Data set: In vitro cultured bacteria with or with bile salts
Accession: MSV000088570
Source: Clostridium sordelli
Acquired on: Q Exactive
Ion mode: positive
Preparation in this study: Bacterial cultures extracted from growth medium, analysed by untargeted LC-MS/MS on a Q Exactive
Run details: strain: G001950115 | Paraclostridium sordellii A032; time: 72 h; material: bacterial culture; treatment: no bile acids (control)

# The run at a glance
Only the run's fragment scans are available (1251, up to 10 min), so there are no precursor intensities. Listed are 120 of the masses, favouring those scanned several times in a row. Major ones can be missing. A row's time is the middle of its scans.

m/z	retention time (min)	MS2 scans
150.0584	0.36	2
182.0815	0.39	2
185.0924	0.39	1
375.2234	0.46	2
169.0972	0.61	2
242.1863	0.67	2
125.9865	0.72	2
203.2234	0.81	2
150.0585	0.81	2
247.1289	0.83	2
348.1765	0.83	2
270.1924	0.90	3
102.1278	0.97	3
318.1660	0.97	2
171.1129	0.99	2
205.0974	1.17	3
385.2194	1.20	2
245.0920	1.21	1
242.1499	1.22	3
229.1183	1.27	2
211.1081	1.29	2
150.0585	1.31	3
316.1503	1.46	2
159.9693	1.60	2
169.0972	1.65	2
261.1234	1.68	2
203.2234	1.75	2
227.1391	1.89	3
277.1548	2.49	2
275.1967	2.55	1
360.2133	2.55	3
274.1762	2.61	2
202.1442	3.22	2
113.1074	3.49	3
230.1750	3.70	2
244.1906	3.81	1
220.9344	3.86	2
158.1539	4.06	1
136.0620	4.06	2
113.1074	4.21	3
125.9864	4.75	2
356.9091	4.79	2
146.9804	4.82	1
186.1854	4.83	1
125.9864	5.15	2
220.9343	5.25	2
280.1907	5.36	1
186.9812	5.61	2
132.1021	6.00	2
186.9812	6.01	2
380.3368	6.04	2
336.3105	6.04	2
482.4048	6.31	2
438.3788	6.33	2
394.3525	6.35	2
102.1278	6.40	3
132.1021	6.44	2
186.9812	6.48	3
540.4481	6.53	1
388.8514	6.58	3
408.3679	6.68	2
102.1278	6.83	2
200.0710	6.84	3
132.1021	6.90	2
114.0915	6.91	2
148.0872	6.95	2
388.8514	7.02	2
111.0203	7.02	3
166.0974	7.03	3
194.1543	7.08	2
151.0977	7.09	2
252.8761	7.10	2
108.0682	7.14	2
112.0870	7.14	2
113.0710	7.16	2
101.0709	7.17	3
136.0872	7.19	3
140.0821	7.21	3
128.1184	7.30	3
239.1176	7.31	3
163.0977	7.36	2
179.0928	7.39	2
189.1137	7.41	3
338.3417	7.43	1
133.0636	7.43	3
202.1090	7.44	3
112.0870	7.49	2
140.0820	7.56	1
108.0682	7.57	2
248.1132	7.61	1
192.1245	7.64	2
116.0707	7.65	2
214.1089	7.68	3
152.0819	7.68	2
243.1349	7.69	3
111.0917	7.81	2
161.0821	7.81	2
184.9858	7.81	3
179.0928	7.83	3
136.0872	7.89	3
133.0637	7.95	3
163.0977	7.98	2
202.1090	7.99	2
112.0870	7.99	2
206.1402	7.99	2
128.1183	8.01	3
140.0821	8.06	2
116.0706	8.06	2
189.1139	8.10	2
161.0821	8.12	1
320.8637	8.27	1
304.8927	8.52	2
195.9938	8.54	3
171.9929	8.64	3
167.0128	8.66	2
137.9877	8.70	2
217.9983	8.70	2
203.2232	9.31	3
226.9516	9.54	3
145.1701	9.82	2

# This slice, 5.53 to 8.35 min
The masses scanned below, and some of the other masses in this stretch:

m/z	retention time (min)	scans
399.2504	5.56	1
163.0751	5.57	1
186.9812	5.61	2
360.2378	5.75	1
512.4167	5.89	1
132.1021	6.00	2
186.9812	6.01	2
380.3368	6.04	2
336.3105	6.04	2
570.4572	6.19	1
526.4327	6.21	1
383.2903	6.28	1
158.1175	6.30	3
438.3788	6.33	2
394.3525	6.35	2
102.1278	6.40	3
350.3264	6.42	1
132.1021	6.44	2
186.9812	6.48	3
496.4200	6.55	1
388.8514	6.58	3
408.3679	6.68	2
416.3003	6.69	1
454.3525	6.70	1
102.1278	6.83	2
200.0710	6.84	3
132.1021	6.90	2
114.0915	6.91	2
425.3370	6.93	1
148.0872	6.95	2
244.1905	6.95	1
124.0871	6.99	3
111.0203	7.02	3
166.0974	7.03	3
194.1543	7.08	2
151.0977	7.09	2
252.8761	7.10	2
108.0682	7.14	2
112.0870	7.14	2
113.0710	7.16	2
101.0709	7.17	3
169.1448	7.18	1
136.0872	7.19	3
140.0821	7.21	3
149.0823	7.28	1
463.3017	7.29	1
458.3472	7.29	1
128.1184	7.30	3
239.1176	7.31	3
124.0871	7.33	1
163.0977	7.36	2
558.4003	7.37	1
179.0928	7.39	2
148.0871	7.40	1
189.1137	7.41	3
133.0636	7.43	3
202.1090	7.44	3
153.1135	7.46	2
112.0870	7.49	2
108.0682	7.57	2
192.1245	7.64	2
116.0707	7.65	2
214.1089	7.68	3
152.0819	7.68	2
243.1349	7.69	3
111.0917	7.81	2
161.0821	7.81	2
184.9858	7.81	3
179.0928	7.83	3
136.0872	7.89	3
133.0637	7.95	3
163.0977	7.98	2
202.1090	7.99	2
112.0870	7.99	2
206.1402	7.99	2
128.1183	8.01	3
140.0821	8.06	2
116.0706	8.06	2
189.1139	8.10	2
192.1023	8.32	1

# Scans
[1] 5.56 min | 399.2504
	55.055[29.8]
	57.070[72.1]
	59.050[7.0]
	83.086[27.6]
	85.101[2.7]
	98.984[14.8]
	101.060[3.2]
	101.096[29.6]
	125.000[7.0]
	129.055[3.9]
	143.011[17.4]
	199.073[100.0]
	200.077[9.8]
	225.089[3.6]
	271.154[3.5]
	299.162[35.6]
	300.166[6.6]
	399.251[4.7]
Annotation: C18H39O7P, seen as [M+H]+; assigned to Tri(butoxyethyl)phosphate, CCCCOCCOP(=O)(OCCOCCCC)OCCOCCCC. Confidence 0.96. Class: Organic phosphoric acids and derivatives.
Assigned peaks: 399.251 C18H40O7P+ precursor; 299.162 C12H28O6P+ (*OP(=O)(OCCOCCCC)OCCOCCCC); 199.073 C6H16O5P+; 143.011 C2H8O5P+; 125.000 C2H6O4P+; 101.096 C6H13O+ (*CCOCCCC); 98.984 H4O4P+; 83.086 C6H11+; 59.050 C3H7O+; 57.070 C4H9+ (*CCCC); 55.055 C4H7+
Ranked candidates for C18H39O7P [M+H]+: 96% Tri(butoxyethyl)phosphate, CCCCOCCOP(=O)(OCCOCCCC)OCCOCCCC; 4% other

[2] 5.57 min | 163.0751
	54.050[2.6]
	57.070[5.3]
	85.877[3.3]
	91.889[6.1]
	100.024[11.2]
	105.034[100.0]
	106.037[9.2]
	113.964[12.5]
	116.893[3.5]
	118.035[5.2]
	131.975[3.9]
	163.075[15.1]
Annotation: The ion is C10H11O2+. Confidence 1.00.
Assigned peaks: 163.075 C10H11O2+ precursor; 105.034 C7H5O+ (C3H6O lost)
Ranked candidates for C10H10O2 [M+H]+: 24% Benzoylacetone, CC(=O)CC(=O)c1ccccc1; 10% Allyl benzoate, C=CCOC(=O)c1ccccc1; 66% other

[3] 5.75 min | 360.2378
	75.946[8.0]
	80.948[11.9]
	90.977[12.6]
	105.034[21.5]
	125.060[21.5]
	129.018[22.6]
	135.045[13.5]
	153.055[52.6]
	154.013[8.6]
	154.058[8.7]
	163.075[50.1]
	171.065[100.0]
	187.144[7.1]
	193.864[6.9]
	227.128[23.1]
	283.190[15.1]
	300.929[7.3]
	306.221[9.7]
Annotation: C18H34NO6+; most likely C18H30O6 as [M+NH4]+. No structure assigned. Confidence 0.93.
Assigned peaks: 283.190 C16H27O4+ (C2H7NO2 lost); 227.128 C12H19O4+; 171.065 C8H11O4+; 163.075 C10H11O2+; 154.013 C6H4NO4+; 153.055 C8H9O3+; 135.045 C8H7O2+; 129.018 C5H5O4+; 125.060 C7H9O2+; 105.034 C7H5O+

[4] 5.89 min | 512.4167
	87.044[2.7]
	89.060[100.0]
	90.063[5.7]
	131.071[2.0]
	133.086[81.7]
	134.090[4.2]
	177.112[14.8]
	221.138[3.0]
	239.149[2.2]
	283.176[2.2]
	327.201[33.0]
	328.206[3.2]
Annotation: C26H58NO8+; most likely C26H54O8 as [M+NH4]+. No structure assigned. Confidence 0.95. Class: Organooxygen compounds.
Assigned peaks: 327.201 C14H31O8+; 177.112 C8H17O4+; 133.086 C6H13O3+; 89.060 C4H9O2+

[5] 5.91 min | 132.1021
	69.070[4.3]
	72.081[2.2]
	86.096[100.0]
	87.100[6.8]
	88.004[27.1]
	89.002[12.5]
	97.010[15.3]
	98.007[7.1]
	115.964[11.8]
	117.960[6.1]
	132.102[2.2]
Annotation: C6H14NO2+; most likely C6H13NO2 as [M+H]+. No structure assigned. Confidence 0.99. Class: Carboxylic acids and derivatives.
Assigned peaks: 132.102 C6H14NO2+ precursor; 86.096 C5H12N+ (CH2O2 lost); 69.070 C5H9+ (CH5NO2 lost)
Ranked candidates for C6H13NO2 [M+H]+: 13% Leucine, CC(C)CC(N)C(=O)O; 6% Isoleucine, CCC(C)C(N)C(=O)O; 4% Norleucine, CCCCC(N)C(=O)O; 77% other

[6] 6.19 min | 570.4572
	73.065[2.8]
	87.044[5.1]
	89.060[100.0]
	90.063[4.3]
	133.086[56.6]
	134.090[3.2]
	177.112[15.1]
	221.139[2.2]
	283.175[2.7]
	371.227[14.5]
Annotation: C29H64NO9+; most likely C29H60O9 as [M+NH4]+. No structure assigned. Confidence 0.96.
Assigned peaks: 371.227 C16H35O9+; 177.112 C8H17O4+; 133.086 C6H13O3+; 89.060 C4H9O2+; 87.044 C4H7O2+
Ranked candidates for C29H60O9 [M+NH4]+: 26% CCCCCCCCCCCC(C)OCCOCCOCCOCCOCCOCCOCCOCCO; 14% CCCCCCCCCCCCCOCCOCCOCCOCCOCCOCCOCCOCCO; 4% CCCCCCCCCCC(CC)OCCOCCOCCOCCOCCOCCOCCOCCO (in silico); 3% CCCCCCC(CCCCCC)OCCOCCOCCOCCOCCOCCOCCOCCO (in silico); 53% other

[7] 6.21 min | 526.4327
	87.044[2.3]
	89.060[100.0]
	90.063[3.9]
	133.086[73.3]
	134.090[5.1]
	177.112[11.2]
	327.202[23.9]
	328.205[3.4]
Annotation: C27H60NO8+; most likely C27H56O8 as [M+NH4]+. No structure assigned. Confidence 0.97. Class: Organooxygen compounds.
Assigned peaks: 327.202 C14H31O8+
Ranked candidates for C27H56O8 [M+NH4]+: 19% CCCCCCCCCCCCCOCCOCCOCCOCCOCCOCCOCCO; 10% CCCCCCCCCCCC(C)OCCOCCOCCOCCOCCOCCOCCO (in silico); 71% other

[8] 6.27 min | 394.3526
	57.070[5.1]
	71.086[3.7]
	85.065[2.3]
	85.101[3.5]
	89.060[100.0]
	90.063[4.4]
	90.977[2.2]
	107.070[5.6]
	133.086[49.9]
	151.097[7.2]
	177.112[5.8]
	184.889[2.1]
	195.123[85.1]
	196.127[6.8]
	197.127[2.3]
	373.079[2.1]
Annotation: C21H48NO5+; most likely C21H44O5 as [M+NH4]+. No structure assigned. Confidence 0.98. Class: Organooxygen compounds.
Assigned peaks: 195.123 C8H19O5+; 151.097 C6H15O4+; 107.070 C4H11O3+; 57.070 C4H9+
Ranked candidates for C21H44O5 [M+NH4]+: 13% 2-[2-[2-(2-tridecoxyethoxy)ethoxy]ethoxy]ethanol, CCCCCCCCCCCCCOCCOCCOCCOCCO; 6% 2-[2-[2-(2-tridecan-7-yloxyethoxy)ethoxy]ethoxy]ethanol, CCCCCCC(CCCCCC)OCCOCCOCCOCCO; 4% CCCCCCCCCCCC(C)OCCOCCOCCOCCO (in silico); 77% other

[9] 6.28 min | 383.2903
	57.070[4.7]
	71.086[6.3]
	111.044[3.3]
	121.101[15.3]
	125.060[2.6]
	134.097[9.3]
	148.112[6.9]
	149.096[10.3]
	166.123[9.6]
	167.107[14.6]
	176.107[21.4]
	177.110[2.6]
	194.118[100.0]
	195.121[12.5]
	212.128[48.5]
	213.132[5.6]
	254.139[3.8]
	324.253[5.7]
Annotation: C21H39N2O4+; most likely C21H35NO4 as [M+NH4]+. No structure assigned. Confidence 0.98.
Assigned peaks: 324.253 C19H34NO3+ (C2H5NO lost); 212.128 C11H18NO3+; 194.118 C11H16NO2+; 176.107 C11H14NO+; 167.107 C10H15O2+; 166.123 C10H16NO+; 149.096 C10H13O+; 148.112 C10H14N+; 134.097 C9H12N+; 121.101 C9H13+; 71.086 C5H11+; 57.070 C4H9+

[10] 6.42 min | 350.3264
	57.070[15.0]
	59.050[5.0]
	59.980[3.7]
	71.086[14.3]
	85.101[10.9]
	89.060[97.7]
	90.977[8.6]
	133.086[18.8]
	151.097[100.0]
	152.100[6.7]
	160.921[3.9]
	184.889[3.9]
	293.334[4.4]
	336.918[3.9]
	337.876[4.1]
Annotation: C19H44NO4+; most likely C19H40O4 as [M+NH4]+. No structure assigned. Confidence 0.94. Class: Organooxygen compounds.
Assigned peaks: 151.097 C6H15O4+; 85.101 C6H13+; 71.086 C5H11+; 59.050 C3H7O+; 57.070 C4H9+
Ranked candidates for C19H40O4 [M+NH4]+: 50% 2-[2-(2-tridecoxyethoxy)ethoxy]ethanol, CCCCCCCCCCCCCOCCOCCOCCO; 9% 2-[2-(2-tridecan-2-yloxyethoxy)ethoxy]ethanol, CCCCCCCCCCCC(C)OCCOCCOCCO; 41% other

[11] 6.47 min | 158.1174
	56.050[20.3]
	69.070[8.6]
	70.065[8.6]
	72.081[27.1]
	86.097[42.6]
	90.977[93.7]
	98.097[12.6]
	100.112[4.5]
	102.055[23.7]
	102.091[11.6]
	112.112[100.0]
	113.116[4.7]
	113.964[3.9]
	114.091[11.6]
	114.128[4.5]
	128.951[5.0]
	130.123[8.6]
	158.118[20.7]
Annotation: C8H16NO2+; most likely C8H15NO2 as [M+H]+. No structure assigned. Confidence 0.90. Class: Carboxylic acids and derivatives.
Assigned peaks: 158.118 C8H16NO2+ precursor; 130.123 C7H16NO+ (CO lost); 114.128 C7H16N+ (CO2 lost); 114.091 C6H12NO+ (C2H4O lost); 112.112 C7H14N+ (CH2O2 lost); 102.091 C5H12NO+ (C3H4O lost); 102.055 C4H8NO2+ (C4H8 lost); 100.112 C6H14N+ (C2H2O2 lost); 98.097 C6H12N+ (C2H4O2 lost); 86.097 C5H12N+ (C3H4O2 lost); 72.081 C4H10N+ (C4H6O2 lost); 70.065 C4H8N+ (C4H8O2 lost); 69.070 C5H9+ (C3H7NO2 lost); 56.050 C3H6N+
Ranked candidates for C8H15NO2 [M+H]+: 11% 2-(ethenylamino)-4-methylpentanoic acid, C=CNC(CC(C)C)C(=O)O; 11% 2-methyl-4-(2-methylpropyl)-1,3-oxazolidin-5-one, CC(C)CC1NC(C)OC1=O; 78% other

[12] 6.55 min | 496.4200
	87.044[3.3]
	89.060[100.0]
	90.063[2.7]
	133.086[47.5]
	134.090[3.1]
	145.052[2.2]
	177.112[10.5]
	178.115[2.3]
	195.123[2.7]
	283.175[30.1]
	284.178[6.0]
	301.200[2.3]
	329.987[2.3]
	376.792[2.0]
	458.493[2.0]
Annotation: C26H58NO7+; most likely C26H54O7 as [M+NH4]+. No structure assigned. Confidence 0.90.
Assigned peaks: 283.175 C12H27O7+

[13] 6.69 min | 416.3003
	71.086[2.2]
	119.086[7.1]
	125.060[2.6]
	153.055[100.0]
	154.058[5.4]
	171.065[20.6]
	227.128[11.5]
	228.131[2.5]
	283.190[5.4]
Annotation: The ion is C22H42NO6+. Confidence 0.94. Class: Carboxylic acids and derivatives.
Assigned peaks: 283.190 C16H27O4+; 227.128 C12H19O4+; 171.065 C8H11O4+; 153.055 C8H9O3+; 119.086 C9H11+

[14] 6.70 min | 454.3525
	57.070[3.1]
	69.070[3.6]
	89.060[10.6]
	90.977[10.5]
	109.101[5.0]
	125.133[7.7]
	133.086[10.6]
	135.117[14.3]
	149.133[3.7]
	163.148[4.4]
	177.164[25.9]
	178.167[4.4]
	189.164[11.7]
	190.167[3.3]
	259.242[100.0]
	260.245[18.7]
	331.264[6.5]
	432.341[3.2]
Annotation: C26H48NO5+; most likely C26H44O5 as [M+NH4]+. No structure assigned. Confidence 0.93. Class: Prenol lipids.
Assigned peaks: 259.242 C19H31+; 189.164 C14H21+; 177.164 C13H21+; 163.148 C12H19+; 135.117 C10H15+; 125.133 C9H17+; 109.101 C8H13+
Ranked candidates for C26H44O5 [M+NH4]+: 12% CC(C)C1=CC2CCC3C(C)(C(=O)OCCOCCOCCO)CCCC3(C)C2CC1 (in silico); 88% other

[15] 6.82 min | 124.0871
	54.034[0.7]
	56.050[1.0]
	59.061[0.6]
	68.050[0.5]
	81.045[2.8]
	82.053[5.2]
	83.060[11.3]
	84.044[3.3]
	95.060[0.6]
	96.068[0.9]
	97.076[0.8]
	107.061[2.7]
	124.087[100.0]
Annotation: The ion is C6H10N3+. Confidence 1.00.
Assigned peaks: 124.087 C6H10N3+ precursor; 107.061 C6H7N2+ (NH3 lost); 97.076 C5H9N2+ (HCN lost); 95.060 C5H7N2+ (CH3N lost); 83.060 C4H7N2+ (C2H3N lost); 81.045 C4H5N2+ (C2H5N lost); 68.050 C4H6N+ (C2H4N2 lost); 59.061 C2H7N2+ (C4H3N lost); 56.050 C3H6N+ (C3H4N2 lost); 54.034 C3H4N+ (C3H6N2 lost)

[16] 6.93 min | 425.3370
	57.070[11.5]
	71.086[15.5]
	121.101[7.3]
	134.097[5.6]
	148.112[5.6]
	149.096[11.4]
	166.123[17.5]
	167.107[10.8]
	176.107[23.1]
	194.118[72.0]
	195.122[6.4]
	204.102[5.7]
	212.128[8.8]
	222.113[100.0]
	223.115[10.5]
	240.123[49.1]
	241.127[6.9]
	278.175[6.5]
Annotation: C24H45N2O4+; most likely C24H41NO4 as [M+NH4]+. No structure assigned. Confidence 0.94.
Assigned peaks: 240.123 C12H18NO4+; 222.113 C12H16NO3+; 212.128 C11H18NO3+; 204.102 C12H14NO2+; 194.118 C11H16NO2+; 176.107 C11H14NO+; 167.107 C10H15O2+; 166.123 C10H16NO+; 149.096 C10H13O+; 148.112 C10H14N+; 134.097 C9H12N+; 121.101 C9H13+; 71.086 C5H11+; 57.070 C4H9+

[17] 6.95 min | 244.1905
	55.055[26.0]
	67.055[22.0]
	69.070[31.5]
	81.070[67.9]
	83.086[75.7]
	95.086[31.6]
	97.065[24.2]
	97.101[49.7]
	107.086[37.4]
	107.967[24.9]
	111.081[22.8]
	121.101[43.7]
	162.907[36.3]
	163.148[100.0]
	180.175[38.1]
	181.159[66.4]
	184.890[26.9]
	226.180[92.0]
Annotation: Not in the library, but it fragments like Brassylic acid (O=C(O)CCCCCCCCCCCC(=O)O) offset by -0.9840 = +HN -O. Likely C13H25NO3, observed as [M+H]+. The scaffold is a hypothesis.
Assigned peaks: 226.180 C13H24NO2+ (H2O lost); 181.159 C12H21O+ (CH5NO2 lost); 180.175 C12H22N+ (CH2O2 + H2O lost); 163.148 C12H19+; 121.101 C9H13+; 111.081 C7H11O+; 107.086 C8H11+; 97.101 C7H13+; 97.065 C6H9O+; 95.086 C7H11+; 83.086 C6H11+; 81.070 C6H9+; 69.070 C5H9+; 67.055 C5H7+; 55.055 C4H7+

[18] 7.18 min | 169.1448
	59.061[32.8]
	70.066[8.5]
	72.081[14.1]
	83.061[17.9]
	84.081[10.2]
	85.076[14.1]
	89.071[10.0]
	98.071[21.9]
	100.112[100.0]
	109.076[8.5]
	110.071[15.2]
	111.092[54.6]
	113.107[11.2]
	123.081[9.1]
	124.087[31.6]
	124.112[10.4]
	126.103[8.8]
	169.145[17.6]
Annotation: C8H17N4+; most likely C8H16N4 as [M+H]+. No structure assigned. Confidence 0.80.
Assigned peaks: 169.145 C8H17N4+ precursor; 126.103 C6H12N3+ (C2H5N lost); 124.087 C6H10N3+ (C2H7N lost); 113.107 C6H13N2+ (C2H4N2 lost); 111.092 C6H11N2+ (C2H6N2 lost); 110.071 C5H8N3+ (C3H9N lost); 109.076 C6H9N2+ (C2H8N2 lost); 100.112 C6H14N+ (C2H3N3 lost); 98.071 C4H8N3+ (C4H9N lost); 85.076 C4H9N2+ (C4H8N2 lost); 84.081 C5H10N+ (C3H7N3 lost); 83.061 C4H7N2+ (C4H10N2 lost); 72.081 C4H10N+ (C4H7N3 lost); 70.066 C4H8N+ (C4H9N3 lost); 59.061 C2H7N2+

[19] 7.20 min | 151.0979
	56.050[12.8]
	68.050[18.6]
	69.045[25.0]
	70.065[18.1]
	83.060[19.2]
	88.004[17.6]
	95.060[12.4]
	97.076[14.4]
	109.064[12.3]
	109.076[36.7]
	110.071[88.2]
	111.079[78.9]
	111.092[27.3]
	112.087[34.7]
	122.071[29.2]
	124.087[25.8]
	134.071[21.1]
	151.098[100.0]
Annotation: The ion is C7H11N4+. Confidence 0.99.
Assigned peaks: 151.098 C7H11N4+ precursor; 134.071 C7H8N3+ (NH3 lost); 124.087 C6H10N3+ (HCN lost); 122.071 C6H8N3+ (CH3N lost); 112.087 C5H10N3+ (C2HN lost); 111.092 C6H11N2+ (CN2 lost); 110.071 C5H8N3+ (C2H3N lost); 109.076 C6H9N2+ (CH2N2 lost); 109.064 C5H7N3+•; 97.076 C5H9N2+ (C2H2N2 lost); 95.060 C5H7N2+ (C2H4N2 lost); 83.060 C4H7N2+ (C3H4N2 lost); 70.065 C4H8N+ (C3H3N3 lost); 69.045 C3H5N2+ (C4H6N2 lost); 68.050 C4H6N+ (C3H5N3 lost); 56.050 C3H6N+ (C4H5N3 lost)

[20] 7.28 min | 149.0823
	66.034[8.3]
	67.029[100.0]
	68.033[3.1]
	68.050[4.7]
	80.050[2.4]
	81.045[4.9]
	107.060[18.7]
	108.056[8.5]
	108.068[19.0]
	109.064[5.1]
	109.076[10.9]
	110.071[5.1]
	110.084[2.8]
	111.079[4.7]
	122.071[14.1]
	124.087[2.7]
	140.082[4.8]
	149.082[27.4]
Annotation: The ion is C7H9N4+. Confidence 1.00.
Assigned peaks: 149.082 C7H9N4+ precursor; 122.071 C6H8N3+ (HCN lost); 110.071 C5H8N3+ (C2HN lost); 109.076 C6H9N2+ (CN2 lost); 108.068 C6H8N2+•; 108.056 C5H6N3+ (C2H3N lost); 107.060 C6H7N2+ (CH2N2 lost); 81.045 C4H5N2+ (C3H4N2 lost); 68.050 C4H6N+ (C3H3N3 lost); 67.029 C3H3N2+ (C4H6N2 lost); 66.034 C4H4N+ (C3H5N3 lost)

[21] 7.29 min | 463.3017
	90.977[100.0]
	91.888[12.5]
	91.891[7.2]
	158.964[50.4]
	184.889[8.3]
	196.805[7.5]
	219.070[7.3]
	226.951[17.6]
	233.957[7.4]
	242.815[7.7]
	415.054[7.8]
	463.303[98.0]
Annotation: Tentative composition C25H44NaO6+. Another ion of the same compound would help confirm this. Much of the strong signal is not assigned to this ion.

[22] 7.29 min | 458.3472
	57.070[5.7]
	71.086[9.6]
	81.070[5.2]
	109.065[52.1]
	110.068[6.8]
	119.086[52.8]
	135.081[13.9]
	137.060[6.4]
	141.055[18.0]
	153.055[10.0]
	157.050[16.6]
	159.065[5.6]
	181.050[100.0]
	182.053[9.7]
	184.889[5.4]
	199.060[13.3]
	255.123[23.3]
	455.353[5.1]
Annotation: The ion is C25H48NO6+. Confidence 0.94.
Assigned peaks: 199.060 C9H11O5+; 181.050 C9H9O4+; 159.065 C7H11O4+; 157.050 C7H9O4+; 153.055 C8H9O3+; 141.055 C7H9O3+; 137.060 C8H9O2+; 135.081 C9H11O+; 119.086 C9H11+; 109.065 C7H9O+; 81.070 C6H9+; 71.086 C5H11+; 57.070 C4H9+

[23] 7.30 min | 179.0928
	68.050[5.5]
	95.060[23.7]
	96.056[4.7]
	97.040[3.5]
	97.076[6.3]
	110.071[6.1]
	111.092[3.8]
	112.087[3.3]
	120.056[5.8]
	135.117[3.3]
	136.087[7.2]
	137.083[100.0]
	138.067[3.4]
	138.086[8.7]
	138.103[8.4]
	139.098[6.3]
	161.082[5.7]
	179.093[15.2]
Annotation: The ion is C8H11N4O+. Confidence 0.96.
Assigned peaks: 179.093 C8H11N4O+ precursor; 161.082 C8H9N4+ (H2O lost); 137.083 C6H9N4+ (C2H2O lost); 136.087 C7H10N3+ (HNCO lost); 120.056 C6H6N3+ (C2H5NO lost); 110.071 C5H8N3+ (C3H3NO lost); 97.076 C5H9N2+ (C3H2N2O lost); 96.056 C4H6N3+ (C4H5NO lost); 95.060 C5H7N2+ (C3H4N2O lost); 68.050 C4H6N+

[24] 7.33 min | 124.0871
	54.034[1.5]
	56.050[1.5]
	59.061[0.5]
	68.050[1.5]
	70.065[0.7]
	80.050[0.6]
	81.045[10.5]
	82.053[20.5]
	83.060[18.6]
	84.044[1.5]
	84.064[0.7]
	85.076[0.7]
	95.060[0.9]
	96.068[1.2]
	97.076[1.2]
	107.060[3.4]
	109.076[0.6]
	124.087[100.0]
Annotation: The ion is C6H10N3+. Confidence 1.00.
Assigned peaks: 124.087 C6H10N3+ precursor; 107.060 C6H7N2+ (NH3 lost); 97.076 C5H9N2+ (HCN lost); 95.060 C5H7N2+ (CH3N lost); 83.060 C4H7N2+ (C2H3N lost); 81.045 C4H5N2+ (C2H5N lost); 68.050 C4H6N+ (C2H4N2 lost); 56.050 C3H6N+ (C3H4N2 lost); 54.034 C3H4N+ (C3H6N2 lost)

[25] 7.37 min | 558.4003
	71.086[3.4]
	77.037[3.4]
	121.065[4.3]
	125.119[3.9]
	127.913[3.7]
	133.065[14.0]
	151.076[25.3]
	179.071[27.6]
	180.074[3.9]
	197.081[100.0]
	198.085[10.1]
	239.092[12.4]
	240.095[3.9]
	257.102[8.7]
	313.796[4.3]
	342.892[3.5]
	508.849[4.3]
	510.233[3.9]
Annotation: C30H56NO8+; most likely C30H52O8 as [M+NH4]+. No structure assigned. Confidence 0.83.
Assigned peaks: 257.102 C12H17O6+; 239.092 C12H15O5+; 197.081 C10H13O4+; 179.071 C10H11O3+; 151.076 C9H11O2+; 133.065 C9H9O+; 121.065 C8H9O+

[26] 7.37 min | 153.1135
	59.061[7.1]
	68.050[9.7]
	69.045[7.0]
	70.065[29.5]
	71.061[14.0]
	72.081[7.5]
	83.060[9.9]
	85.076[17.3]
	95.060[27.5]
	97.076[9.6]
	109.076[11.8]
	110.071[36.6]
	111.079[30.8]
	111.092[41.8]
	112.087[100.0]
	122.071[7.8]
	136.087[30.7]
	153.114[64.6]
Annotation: The ion is C7H13N4+. Confidence 1.00.
Assigned peaks: 153.114 C7H13N4+ precursor; 136.087 C7H10N3+ (NH3 lost); 122.071 C6H8N3+ (CH5N lost); 112.087 C5H10N3+ (C2H3N lost); 111.092 C6H11N2+ (CH2N2 lost); 110.071 C5H8N3+ (C2H5N lost); 109.076 C6H9N2+ (CH4N2 lost); 97.076 C5H9N2+ (C2H4N2 lost); 95.060 C5H7N2+ (C2H6N2 lost); 85.076 C4H9N2+ (C3H4N2 lost); 83.060 C4H7N2+ (C3H6N2 lost); 72.081 C4H10N+ (C3H3N3 lost); 71.061 C3H7N2+ (C4H6N2 lost); 70.065 C4H8N+ (C3H5N3 lost); 69.045 C3H5N2+ (C4H8N2 lost); 68.050 C4H6N+ (C3H7N3 lost); 59.061 C2H7N2+ (C5H6N2 lost)

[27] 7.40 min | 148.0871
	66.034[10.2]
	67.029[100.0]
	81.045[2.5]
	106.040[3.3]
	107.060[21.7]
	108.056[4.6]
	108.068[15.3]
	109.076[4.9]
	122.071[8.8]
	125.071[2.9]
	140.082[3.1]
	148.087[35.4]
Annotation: The ion is C8H10N3+. Confidence 1.00.
Assigned peaks: 148.087 C8H10N3+ precursor; 122.071 C6H8N3+ (C2H2 lost); 109.076 C6H9N2+ (C2HN lost); 108.068 C6H8N2+•; 108.056 C5H6N3+ (C3H4 lost); 107.060 C6H7N2+ (C2H3N lost); 67.029 C3H3N2+ (C5H7N lost); 66.034 C4H4N+ (C4H6N2 lost)

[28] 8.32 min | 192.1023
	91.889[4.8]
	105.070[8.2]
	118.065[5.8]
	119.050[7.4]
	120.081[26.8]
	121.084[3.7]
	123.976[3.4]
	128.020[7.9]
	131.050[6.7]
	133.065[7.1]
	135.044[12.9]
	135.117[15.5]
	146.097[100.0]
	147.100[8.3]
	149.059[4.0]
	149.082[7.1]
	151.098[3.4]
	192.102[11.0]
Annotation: Level 3: related to the [M+H]+ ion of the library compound, O=C(O)CNCCCc1ccccc1, with -H2 (-2.0157 Da). That gives C11H13NO2 ([M+H]+). The scaffold is a hypothesis.
Assigned peaks: 192.102 C11H14NO2+ precursor; 149.059 C9H9O2+ (C2H5N lost); 146.097 C10H12N+ (CH2O2 lost); 135.044 C8H7O2+ (C3H7N lost); 131.050 C9H7O+ (C2H7NO lost); 119.050 C8H7O+ (C3H7NO lost); 105.070 C8H9+ (C3H5NO2 lost)

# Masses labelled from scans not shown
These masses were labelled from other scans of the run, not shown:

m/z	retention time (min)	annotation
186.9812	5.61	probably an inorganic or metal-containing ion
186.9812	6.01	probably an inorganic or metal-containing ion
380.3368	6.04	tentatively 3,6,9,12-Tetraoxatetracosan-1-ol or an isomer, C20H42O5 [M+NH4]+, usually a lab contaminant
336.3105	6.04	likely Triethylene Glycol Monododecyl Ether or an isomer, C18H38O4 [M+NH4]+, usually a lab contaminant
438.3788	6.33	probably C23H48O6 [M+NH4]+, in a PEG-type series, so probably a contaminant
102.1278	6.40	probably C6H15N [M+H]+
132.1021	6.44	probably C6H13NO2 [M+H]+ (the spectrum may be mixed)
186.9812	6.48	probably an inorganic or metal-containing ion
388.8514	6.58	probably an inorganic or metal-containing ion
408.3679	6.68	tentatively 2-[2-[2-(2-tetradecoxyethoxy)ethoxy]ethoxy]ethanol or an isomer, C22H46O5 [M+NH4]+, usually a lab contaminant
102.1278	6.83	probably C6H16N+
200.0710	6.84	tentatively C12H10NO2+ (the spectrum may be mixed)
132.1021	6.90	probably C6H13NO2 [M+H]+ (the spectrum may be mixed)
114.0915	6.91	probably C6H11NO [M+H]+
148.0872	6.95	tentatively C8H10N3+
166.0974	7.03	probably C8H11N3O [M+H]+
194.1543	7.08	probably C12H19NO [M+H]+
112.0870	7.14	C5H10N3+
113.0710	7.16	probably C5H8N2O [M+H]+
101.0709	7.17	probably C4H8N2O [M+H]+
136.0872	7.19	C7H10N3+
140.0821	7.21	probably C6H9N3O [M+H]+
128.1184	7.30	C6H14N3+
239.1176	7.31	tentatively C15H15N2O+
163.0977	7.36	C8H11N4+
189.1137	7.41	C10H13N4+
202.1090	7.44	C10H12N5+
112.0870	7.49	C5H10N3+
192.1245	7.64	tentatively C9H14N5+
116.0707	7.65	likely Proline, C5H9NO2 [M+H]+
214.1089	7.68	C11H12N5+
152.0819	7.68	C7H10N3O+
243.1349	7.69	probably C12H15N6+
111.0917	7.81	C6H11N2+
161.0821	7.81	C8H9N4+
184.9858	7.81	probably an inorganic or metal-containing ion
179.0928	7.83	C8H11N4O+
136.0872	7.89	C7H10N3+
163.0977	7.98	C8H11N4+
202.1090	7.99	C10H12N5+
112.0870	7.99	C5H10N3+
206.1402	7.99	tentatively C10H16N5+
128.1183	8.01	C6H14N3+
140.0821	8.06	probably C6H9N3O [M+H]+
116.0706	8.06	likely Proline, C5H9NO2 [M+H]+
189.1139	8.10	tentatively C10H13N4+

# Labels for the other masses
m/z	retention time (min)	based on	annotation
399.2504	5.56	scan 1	Tri(butoxyethyl)phosphate, C18H39O7P [M+H]+, usually a lab contaminant
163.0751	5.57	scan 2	C10H11O2+
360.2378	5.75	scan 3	probably C18H30O6 [M+NH4]+
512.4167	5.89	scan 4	probably C26H54O8 [M+NH4]+, in a PEG-type series, so probably a contaminant
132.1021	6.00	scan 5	probably C6H13NO2 [M+H]+
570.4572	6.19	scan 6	probably C29H60O9 [M+NH4]+, in a PEG-type series, so probably a contaminant
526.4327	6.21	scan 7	probably C27H56O8 [M+NH4]+, in a PEG-type series, so probably a contaminant
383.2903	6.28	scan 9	probably C21H35NO4 [M+NH4]+
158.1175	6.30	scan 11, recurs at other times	probably C8H15NO2 [M+H]+ (perhaps background, or a peak's tail)
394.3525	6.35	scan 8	probably C21H44O5 [M+NH4]+, in a PEG-type series, so probably a contaminant
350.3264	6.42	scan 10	probably C19H40O4 [M+NH4]+, in a PEG-type series, so probably a contaminant
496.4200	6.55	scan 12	probably C26H54O7 [M+NH4]+, in a PEG-type series, so probably a contaminant
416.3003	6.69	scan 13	C22H42NO6+
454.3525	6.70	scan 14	probably C26H44O5 [M+NH4]+
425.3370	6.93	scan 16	probably C24H41NO4 [M+NH4]+
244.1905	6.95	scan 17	probably C13H25NO3 [M+H]+
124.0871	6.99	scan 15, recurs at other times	C6H10N3+ (perhaps background, or a peak's tail)
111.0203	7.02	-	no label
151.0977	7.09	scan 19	C7H11N4+
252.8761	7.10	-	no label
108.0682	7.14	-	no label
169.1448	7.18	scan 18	probably C8H16N4 [M+H]+
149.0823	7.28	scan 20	C7H9N4+
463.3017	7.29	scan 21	tentatively C25H44NaO6+ (the spectrum may be mixed)
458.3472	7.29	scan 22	C25H48NO6+
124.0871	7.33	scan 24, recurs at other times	C6H10N3+ (perhaps background, or a peak's tail)
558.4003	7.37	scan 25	probably C30H52O8 [M+NH4]+
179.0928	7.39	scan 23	C8H11N4O+
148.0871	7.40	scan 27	C8H10N3+
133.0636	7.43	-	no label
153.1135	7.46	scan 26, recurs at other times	C7H13N4+ (perhaps background, or a peak's tail)
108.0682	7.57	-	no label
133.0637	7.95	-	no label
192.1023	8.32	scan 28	probably C11H13NO2 [M+H]+